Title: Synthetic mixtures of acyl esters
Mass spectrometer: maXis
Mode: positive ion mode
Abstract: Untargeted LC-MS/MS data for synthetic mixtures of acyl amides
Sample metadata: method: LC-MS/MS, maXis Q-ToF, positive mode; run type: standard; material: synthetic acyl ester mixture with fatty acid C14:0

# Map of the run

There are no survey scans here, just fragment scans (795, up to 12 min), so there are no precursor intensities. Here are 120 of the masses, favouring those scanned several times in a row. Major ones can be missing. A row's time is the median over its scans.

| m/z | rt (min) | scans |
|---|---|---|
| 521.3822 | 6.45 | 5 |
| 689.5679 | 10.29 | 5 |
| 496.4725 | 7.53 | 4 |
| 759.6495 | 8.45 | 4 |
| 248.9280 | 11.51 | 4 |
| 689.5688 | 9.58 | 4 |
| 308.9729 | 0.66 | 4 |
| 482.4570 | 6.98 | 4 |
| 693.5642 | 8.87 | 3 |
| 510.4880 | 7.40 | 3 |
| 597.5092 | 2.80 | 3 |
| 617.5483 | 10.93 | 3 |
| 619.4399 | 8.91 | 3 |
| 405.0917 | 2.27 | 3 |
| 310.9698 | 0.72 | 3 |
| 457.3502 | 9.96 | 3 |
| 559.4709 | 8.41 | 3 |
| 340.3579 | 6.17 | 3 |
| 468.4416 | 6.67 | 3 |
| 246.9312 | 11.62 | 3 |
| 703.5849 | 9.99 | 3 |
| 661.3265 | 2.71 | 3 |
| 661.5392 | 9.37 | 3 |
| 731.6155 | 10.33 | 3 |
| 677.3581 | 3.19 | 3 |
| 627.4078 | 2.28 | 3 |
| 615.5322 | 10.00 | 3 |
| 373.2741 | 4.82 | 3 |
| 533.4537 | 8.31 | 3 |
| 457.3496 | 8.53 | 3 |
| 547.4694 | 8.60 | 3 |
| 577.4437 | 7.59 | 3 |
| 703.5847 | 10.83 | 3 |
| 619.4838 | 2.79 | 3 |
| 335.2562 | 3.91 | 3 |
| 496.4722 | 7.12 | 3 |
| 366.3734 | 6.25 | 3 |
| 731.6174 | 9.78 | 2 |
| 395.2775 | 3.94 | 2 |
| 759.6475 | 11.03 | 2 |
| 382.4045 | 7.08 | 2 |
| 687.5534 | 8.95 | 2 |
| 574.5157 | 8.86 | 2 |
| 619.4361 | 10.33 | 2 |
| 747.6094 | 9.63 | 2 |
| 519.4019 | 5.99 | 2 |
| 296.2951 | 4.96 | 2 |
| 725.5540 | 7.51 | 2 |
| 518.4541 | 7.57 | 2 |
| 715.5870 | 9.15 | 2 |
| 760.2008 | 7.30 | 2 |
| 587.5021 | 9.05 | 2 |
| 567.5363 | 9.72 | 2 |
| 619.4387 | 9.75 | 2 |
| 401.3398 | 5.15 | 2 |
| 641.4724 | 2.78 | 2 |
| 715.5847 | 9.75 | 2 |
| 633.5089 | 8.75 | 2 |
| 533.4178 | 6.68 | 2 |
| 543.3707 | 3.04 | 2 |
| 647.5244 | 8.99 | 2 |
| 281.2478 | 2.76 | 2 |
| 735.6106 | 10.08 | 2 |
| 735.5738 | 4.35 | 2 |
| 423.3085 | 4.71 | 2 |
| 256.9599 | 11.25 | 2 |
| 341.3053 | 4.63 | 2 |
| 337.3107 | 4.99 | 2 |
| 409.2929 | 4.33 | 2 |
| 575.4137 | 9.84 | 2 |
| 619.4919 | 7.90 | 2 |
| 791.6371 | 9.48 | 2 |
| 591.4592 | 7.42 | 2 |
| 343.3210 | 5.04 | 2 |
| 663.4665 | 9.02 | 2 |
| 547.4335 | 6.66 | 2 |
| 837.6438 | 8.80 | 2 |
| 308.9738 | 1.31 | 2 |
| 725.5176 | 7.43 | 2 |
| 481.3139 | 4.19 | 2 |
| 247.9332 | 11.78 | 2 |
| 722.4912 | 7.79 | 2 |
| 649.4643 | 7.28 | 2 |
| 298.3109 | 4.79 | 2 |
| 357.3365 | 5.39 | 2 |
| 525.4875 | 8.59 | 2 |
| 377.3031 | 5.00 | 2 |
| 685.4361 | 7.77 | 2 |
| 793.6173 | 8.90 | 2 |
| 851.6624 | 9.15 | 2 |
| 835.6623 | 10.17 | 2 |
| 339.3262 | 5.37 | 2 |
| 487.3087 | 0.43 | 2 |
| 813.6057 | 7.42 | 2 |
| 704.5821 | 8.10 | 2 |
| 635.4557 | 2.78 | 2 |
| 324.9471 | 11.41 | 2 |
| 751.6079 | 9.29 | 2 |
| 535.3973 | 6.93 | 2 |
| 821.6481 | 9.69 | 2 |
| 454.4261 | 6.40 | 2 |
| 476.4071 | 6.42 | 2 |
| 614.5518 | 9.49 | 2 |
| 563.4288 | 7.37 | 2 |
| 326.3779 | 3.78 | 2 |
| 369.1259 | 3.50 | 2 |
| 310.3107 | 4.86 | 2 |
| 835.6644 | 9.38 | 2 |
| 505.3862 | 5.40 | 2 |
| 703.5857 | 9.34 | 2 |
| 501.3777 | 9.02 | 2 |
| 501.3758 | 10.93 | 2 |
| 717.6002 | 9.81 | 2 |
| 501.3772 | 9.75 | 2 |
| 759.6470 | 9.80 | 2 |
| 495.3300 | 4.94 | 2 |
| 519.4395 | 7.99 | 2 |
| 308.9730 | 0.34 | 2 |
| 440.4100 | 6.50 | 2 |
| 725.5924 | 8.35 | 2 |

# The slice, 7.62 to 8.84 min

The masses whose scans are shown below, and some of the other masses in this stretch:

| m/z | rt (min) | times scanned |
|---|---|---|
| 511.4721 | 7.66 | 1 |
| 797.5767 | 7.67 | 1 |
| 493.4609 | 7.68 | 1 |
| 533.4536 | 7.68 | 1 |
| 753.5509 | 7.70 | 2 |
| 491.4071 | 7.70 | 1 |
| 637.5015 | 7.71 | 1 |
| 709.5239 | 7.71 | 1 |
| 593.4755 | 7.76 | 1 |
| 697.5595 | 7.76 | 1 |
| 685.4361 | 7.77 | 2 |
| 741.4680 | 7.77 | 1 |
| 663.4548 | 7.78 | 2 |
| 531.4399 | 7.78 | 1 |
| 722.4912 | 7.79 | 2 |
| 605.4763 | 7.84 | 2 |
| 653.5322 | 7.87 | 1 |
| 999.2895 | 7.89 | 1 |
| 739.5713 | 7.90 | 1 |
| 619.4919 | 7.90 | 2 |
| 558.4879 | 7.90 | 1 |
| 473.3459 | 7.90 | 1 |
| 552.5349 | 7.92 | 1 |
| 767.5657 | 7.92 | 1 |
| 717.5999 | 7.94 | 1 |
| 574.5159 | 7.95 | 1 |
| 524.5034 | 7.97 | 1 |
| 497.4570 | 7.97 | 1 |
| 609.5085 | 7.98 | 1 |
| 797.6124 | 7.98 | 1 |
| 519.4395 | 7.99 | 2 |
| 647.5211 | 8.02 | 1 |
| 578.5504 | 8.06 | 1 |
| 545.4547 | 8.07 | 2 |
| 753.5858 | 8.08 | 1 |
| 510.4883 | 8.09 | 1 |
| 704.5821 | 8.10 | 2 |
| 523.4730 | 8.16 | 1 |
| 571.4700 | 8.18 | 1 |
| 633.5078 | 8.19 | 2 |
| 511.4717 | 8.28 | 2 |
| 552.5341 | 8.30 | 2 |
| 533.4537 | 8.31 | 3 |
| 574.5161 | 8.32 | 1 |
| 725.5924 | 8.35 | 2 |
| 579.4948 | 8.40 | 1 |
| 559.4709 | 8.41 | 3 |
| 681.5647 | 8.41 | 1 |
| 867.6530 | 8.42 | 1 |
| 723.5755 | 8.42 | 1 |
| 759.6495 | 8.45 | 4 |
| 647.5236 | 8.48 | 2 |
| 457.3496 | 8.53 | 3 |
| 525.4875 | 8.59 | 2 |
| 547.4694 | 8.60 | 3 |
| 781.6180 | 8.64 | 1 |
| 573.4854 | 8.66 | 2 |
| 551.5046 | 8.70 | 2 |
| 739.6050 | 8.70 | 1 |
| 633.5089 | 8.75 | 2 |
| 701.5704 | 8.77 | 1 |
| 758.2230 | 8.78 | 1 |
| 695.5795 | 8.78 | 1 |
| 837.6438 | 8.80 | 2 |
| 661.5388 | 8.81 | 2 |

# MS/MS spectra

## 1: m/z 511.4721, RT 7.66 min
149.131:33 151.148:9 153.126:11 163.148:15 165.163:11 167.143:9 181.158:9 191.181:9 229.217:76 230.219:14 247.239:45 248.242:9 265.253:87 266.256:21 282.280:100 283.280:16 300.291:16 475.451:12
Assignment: The ion is C32H63O4+.

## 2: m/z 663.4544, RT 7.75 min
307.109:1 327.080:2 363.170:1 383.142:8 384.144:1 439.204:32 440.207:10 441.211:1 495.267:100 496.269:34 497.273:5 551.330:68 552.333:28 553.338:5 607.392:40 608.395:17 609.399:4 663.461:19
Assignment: [M+H]+ of Tris(2,4-di-tert-butylphenyl)phosphate (C42H63O4P); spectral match. CC(C)(C)c1ccc(OP(=O)(Oc2ccc(C(C)(C)C)cc2C(C)(C)C)Oc2ccc(C(C)(C)C)cc2C(C)(C)C)c(C(C)(C)C)c1

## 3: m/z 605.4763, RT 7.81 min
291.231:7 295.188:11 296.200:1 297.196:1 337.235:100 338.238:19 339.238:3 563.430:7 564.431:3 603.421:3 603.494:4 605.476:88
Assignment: Tentative composition C35H66NaO6+.

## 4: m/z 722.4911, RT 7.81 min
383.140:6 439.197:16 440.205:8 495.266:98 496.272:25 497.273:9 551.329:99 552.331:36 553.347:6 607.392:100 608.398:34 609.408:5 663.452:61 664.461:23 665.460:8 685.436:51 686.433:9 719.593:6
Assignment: Candidate ion formulas, none certain: C44H69NO5P+, score 0.10.

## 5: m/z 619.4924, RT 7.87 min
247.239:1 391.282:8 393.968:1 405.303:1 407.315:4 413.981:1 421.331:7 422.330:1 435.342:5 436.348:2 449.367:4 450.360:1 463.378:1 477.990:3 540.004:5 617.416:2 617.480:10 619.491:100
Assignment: Tentative composition C36H68NaO6+. A better scan would help confirm this.

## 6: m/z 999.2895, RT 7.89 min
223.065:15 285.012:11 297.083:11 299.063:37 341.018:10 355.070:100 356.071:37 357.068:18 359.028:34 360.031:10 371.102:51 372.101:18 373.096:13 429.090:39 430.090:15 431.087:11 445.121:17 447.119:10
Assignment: Reads as siloxane background ion. Confidence 0.95.

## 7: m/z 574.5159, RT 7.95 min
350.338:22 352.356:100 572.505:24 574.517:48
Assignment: Tentative composition C35H69NNaO3+. This ion alone may not settle the call. Confidence 0.51.

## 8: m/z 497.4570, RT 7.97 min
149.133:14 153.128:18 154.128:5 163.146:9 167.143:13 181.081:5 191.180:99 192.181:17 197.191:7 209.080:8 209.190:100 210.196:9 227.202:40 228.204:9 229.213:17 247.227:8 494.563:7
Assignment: [M+H]+ of C31H60O4; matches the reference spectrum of CCCCCCCCCCCCCCC(CC(=O)O)OC(=O)CCCCCCCCCCCCC. Chain, branch and double-bond positions are not determined.

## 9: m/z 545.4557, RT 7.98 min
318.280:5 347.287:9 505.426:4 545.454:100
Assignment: Tentative composition C33H62NaO4+. A better scan would help confirm this.

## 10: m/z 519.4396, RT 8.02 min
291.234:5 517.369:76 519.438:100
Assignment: Elutes with scan 8, and the two masses fit one molecule, C31H60O4, as [M+H]+ there and [M+Na]+ here. The ion is then C31H60NaO4+.

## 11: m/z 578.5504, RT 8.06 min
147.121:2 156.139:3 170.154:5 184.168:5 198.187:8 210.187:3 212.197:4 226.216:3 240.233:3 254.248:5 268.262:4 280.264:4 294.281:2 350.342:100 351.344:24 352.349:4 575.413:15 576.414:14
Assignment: Candidate ion formulas, none certain: C37H72NO3+, score 0.48.

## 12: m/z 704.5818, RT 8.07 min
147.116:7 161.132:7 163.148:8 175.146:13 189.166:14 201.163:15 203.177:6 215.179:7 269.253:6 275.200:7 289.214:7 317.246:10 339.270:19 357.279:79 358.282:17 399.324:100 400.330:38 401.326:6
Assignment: Fragments with one fitting formula: 163.148 C12H19+, 161.132 C12H17+, 147.116 C11H15+.

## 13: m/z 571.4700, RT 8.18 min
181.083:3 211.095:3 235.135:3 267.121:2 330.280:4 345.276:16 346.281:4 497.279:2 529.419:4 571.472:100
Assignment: C35H64NaO4+; most likely C35H64O4 as [M+Na]+. No structure assigned. This ion alone may not settle the call. Confidence 0.91.

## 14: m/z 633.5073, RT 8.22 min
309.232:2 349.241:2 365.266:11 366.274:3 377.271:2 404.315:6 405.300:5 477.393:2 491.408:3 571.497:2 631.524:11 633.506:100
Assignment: Tentative composition C37H70NaO6+. A better scan would help confirm this.

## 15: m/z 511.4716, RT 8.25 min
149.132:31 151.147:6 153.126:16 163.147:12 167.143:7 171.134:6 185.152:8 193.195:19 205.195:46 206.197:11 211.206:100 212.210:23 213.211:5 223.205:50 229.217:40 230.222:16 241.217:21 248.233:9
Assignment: Fragments: 223.205 C15H27O+, 211.206 C14H27O+. Tentative composition C32H63O4+. Confidence 0.89. Likely class: Fatty Acyls.

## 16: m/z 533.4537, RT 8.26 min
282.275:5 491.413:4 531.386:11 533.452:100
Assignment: Tentative composition C32H62NaO4+. A better scan would help confirm this.

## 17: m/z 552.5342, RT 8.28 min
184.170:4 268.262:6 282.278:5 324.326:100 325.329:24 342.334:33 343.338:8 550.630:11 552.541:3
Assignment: Tentative composition C35H70NO3+. A better scan would help confirm this. Confidence 0.76.

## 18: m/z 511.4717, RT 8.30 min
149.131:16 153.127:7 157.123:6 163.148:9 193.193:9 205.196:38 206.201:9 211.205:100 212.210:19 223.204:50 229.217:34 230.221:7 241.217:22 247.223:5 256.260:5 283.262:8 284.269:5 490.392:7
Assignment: Tentative composition C32H63O4+. A better scan would help confirm this. Confidence 0.82.

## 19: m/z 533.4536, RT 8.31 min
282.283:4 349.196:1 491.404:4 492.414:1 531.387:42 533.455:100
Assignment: Tentative composition C32H62NaO4+. This ion alone may not settle the call.

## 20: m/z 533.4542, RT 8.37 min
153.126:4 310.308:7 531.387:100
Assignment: The ion is C32H62NaO4+. This ion alone may not settle the call. Some main peaks are unassigned, so the spectrum may be mixed.

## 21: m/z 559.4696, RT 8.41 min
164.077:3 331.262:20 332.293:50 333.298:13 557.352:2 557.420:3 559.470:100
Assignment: Tentative composition C34H64NaO4+. A better scan would help confirm this.

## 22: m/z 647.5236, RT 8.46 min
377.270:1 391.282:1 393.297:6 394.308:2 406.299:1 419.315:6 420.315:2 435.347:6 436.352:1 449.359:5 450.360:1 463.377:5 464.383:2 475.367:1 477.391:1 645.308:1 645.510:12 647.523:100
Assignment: Tentative composition C38H72NaO6+. A better scan would help confirm this. Confidence 0.74.
Possible structures for C38H72O6 [M+Na]+ (probability): 4,7-di(decanoyloxy)octyl decanoate, CCCCCCCCCC(=O)OCCCC(CCC(C)OC(=O)CCCCCCCCC)OC(=O)CCCCCCCCC 0.08 | something else 0.92

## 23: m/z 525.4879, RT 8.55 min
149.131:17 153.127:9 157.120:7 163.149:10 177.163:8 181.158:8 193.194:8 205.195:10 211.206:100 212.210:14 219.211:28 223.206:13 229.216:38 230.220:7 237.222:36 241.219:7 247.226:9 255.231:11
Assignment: Assigned product ions: 229.216 C14H29O2+, 211.206 C14H27O+. The ion is C33H65O4+. Confidence 0.98.

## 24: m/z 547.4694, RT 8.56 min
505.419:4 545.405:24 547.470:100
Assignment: The ion is C33H64NaO4+. This ion alone may not settle the call.

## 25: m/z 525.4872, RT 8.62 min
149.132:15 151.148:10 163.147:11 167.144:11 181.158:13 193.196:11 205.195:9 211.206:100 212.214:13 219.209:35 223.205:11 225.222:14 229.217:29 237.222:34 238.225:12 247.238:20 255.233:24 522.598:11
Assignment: The ion is C33H65O4+. Confidence 0.98.

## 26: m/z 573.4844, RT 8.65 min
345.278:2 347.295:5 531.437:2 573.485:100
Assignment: Tentative composition C35H66NaO4+. A better scan would help confirm this.

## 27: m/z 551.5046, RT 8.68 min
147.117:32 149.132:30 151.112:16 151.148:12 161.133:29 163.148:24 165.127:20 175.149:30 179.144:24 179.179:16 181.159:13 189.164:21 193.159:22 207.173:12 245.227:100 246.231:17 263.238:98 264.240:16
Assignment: The ion is C35H67O4+. Confidence 1.00.

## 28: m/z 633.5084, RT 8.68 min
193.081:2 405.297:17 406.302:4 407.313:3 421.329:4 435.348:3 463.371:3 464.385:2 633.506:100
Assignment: Tentative composition C37H70NaO6+. A better scan would help confirm this. Confidence 0.69.

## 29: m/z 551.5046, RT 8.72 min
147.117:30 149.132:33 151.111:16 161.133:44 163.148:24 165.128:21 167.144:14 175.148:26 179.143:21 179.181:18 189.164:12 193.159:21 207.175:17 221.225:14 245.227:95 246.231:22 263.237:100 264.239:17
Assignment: The ion is C35H67O4+. Confidence 1.00.

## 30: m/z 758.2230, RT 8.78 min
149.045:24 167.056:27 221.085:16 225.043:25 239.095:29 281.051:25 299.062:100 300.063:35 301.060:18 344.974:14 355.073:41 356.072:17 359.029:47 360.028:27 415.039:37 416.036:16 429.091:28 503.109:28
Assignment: Fragments with one fitting formula: 149.045 C5H9O5+.

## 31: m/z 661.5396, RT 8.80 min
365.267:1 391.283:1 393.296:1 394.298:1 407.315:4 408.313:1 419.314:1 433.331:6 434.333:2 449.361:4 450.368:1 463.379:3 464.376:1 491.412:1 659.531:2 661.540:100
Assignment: Tentative composition C39H74NaO6+. A better scan would help confirm this.

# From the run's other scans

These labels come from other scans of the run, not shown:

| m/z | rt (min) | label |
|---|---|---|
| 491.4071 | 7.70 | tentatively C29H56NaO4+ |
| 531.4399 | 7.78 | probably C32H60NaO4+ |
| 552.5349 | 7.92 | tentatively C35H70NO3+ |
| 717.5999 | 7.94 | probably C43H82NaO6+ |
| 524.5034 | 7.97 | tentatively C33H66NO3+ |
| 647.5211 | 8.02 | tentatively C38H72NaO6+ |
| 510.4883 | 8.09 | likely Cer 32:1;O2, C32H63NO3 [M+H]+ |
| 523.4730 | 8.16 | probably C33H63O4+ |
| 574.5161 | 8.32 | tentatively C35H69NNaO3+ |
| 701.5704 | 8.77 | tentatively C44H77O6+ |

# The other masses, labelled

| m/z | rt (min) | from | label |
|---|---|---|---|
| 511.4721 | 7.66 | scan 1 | probably C32H63O4+ |
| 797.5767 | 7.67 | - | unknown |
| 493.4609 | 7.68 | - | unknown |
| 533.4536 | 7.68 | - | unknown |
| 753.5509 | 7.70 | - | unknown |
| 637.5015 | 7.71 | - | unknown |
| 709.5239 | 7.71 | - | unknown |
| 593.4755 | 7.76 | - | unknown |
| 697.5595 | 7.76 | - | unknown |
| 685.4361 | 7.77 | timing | probably [M+Na]+ of the molecule that gives 663.4548 (putatively Tris(2,4-di-tert-butylphenyl)phosphate), usually a lab contaminant |
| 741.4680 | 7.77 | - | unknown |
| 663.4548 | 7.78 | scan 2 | putatively Tris(2,4-di-tert-butylphenyl)phosphate, C42H63O4P [M+H]+, usually a lab contaminant |
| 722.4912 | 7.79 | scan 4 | unknown |
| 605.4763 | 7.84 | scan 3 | tentatively C35H66NaO6+ |
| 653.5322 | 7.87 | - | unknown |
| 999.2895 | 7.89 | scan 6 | probably a siloxane background ion |
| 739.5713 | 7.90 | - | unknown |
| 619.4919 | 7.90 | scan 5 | tentatively C36H68NaO6+ |
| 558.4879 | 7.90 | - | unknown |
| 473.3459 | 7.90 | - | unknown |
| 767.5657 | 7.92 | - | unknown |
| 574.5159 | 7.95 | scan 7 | tentatively C35H69NNaO3+ |
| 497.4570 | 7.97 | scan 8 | putatively CCCCCCCCCCCCCCC(CC(=O)O)OC(=O)CCCCCCCCCCCCC or an isomer, C31H60O4 [M+H]+ |
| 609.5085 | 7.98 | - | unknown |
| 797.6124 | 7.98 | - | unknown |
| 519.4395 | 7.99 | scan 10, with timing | probably [M+Na]+ of the molecule that gives 497.4570 (putatively CCCCCCCCCCCCCCC(CC(=O)O)OC(=O)CCCCCCCCCCCCC or an isomer) |
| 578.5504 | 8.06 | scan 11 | unknown |
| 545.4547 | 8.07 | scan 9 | tentatively C33H62NaO4+ |
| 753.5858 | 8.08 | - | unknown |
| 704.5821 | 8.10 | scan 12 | unknown |
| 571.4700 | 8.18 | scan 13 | probably C35H64O4 [M+Na]+ |
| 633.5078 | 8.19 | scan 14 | tentatively C37H70NaO6+ |
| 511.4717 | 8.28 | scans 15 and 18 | tentatively C32H63O4+ |
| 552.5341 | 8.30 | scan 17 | tentatively C35H70NO3+ |
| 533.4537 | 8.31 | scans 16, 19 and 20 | tentatively C32H62NaO4+ |
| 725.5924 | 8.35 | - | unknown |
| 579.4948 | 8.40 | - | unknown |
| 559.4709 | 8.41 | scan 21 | tentatively C34H64NaO4+ |
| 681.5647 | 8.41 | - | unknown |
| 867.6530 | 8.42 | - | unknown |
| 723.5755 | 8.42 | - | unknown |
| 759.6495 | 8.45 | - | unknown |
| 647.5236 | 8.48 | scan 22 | tentatively C38H72NaO6+ |
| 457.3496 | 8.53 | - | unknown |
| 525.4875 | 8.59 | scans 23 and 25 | C33H65O4+ |
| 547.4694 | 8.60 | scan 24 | probably C33H64NaO4+ |
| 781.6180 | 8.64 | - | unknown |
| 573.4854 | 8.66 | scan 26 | tentatively C35H66NaO4+ |
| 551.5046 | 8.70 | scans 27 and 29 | C35H67O4+ |
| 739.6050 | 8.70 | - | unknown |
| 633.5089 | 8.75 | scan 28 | tentatively C37H70NaO6+ |
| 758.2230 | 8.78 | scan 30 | unknown |
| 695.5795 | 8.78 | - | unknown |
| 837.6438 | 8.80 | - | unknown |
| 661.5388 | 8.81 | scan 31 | tentatively C39H74NaO6+ |

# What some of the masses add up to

- At 7.78 min, 2 masses probably come from one molecule, putatively Tris(2,4-di-tert-butylphenyl)phosphate (C42H63O4P), usually a lab contaminant: 663.4548 [M+H]+ and 685.4361 [M+Na]+.
- At 7.97 min, 2 masses probably come from one molecule, putatively CCCCCCCCCCCCCCC(CC(=O)O)OC(=O)CCCCCCCCCCCCC or an isomer (C31H60O4): 497.4570 [M+H]+ and 519.4395 [M+Na]+.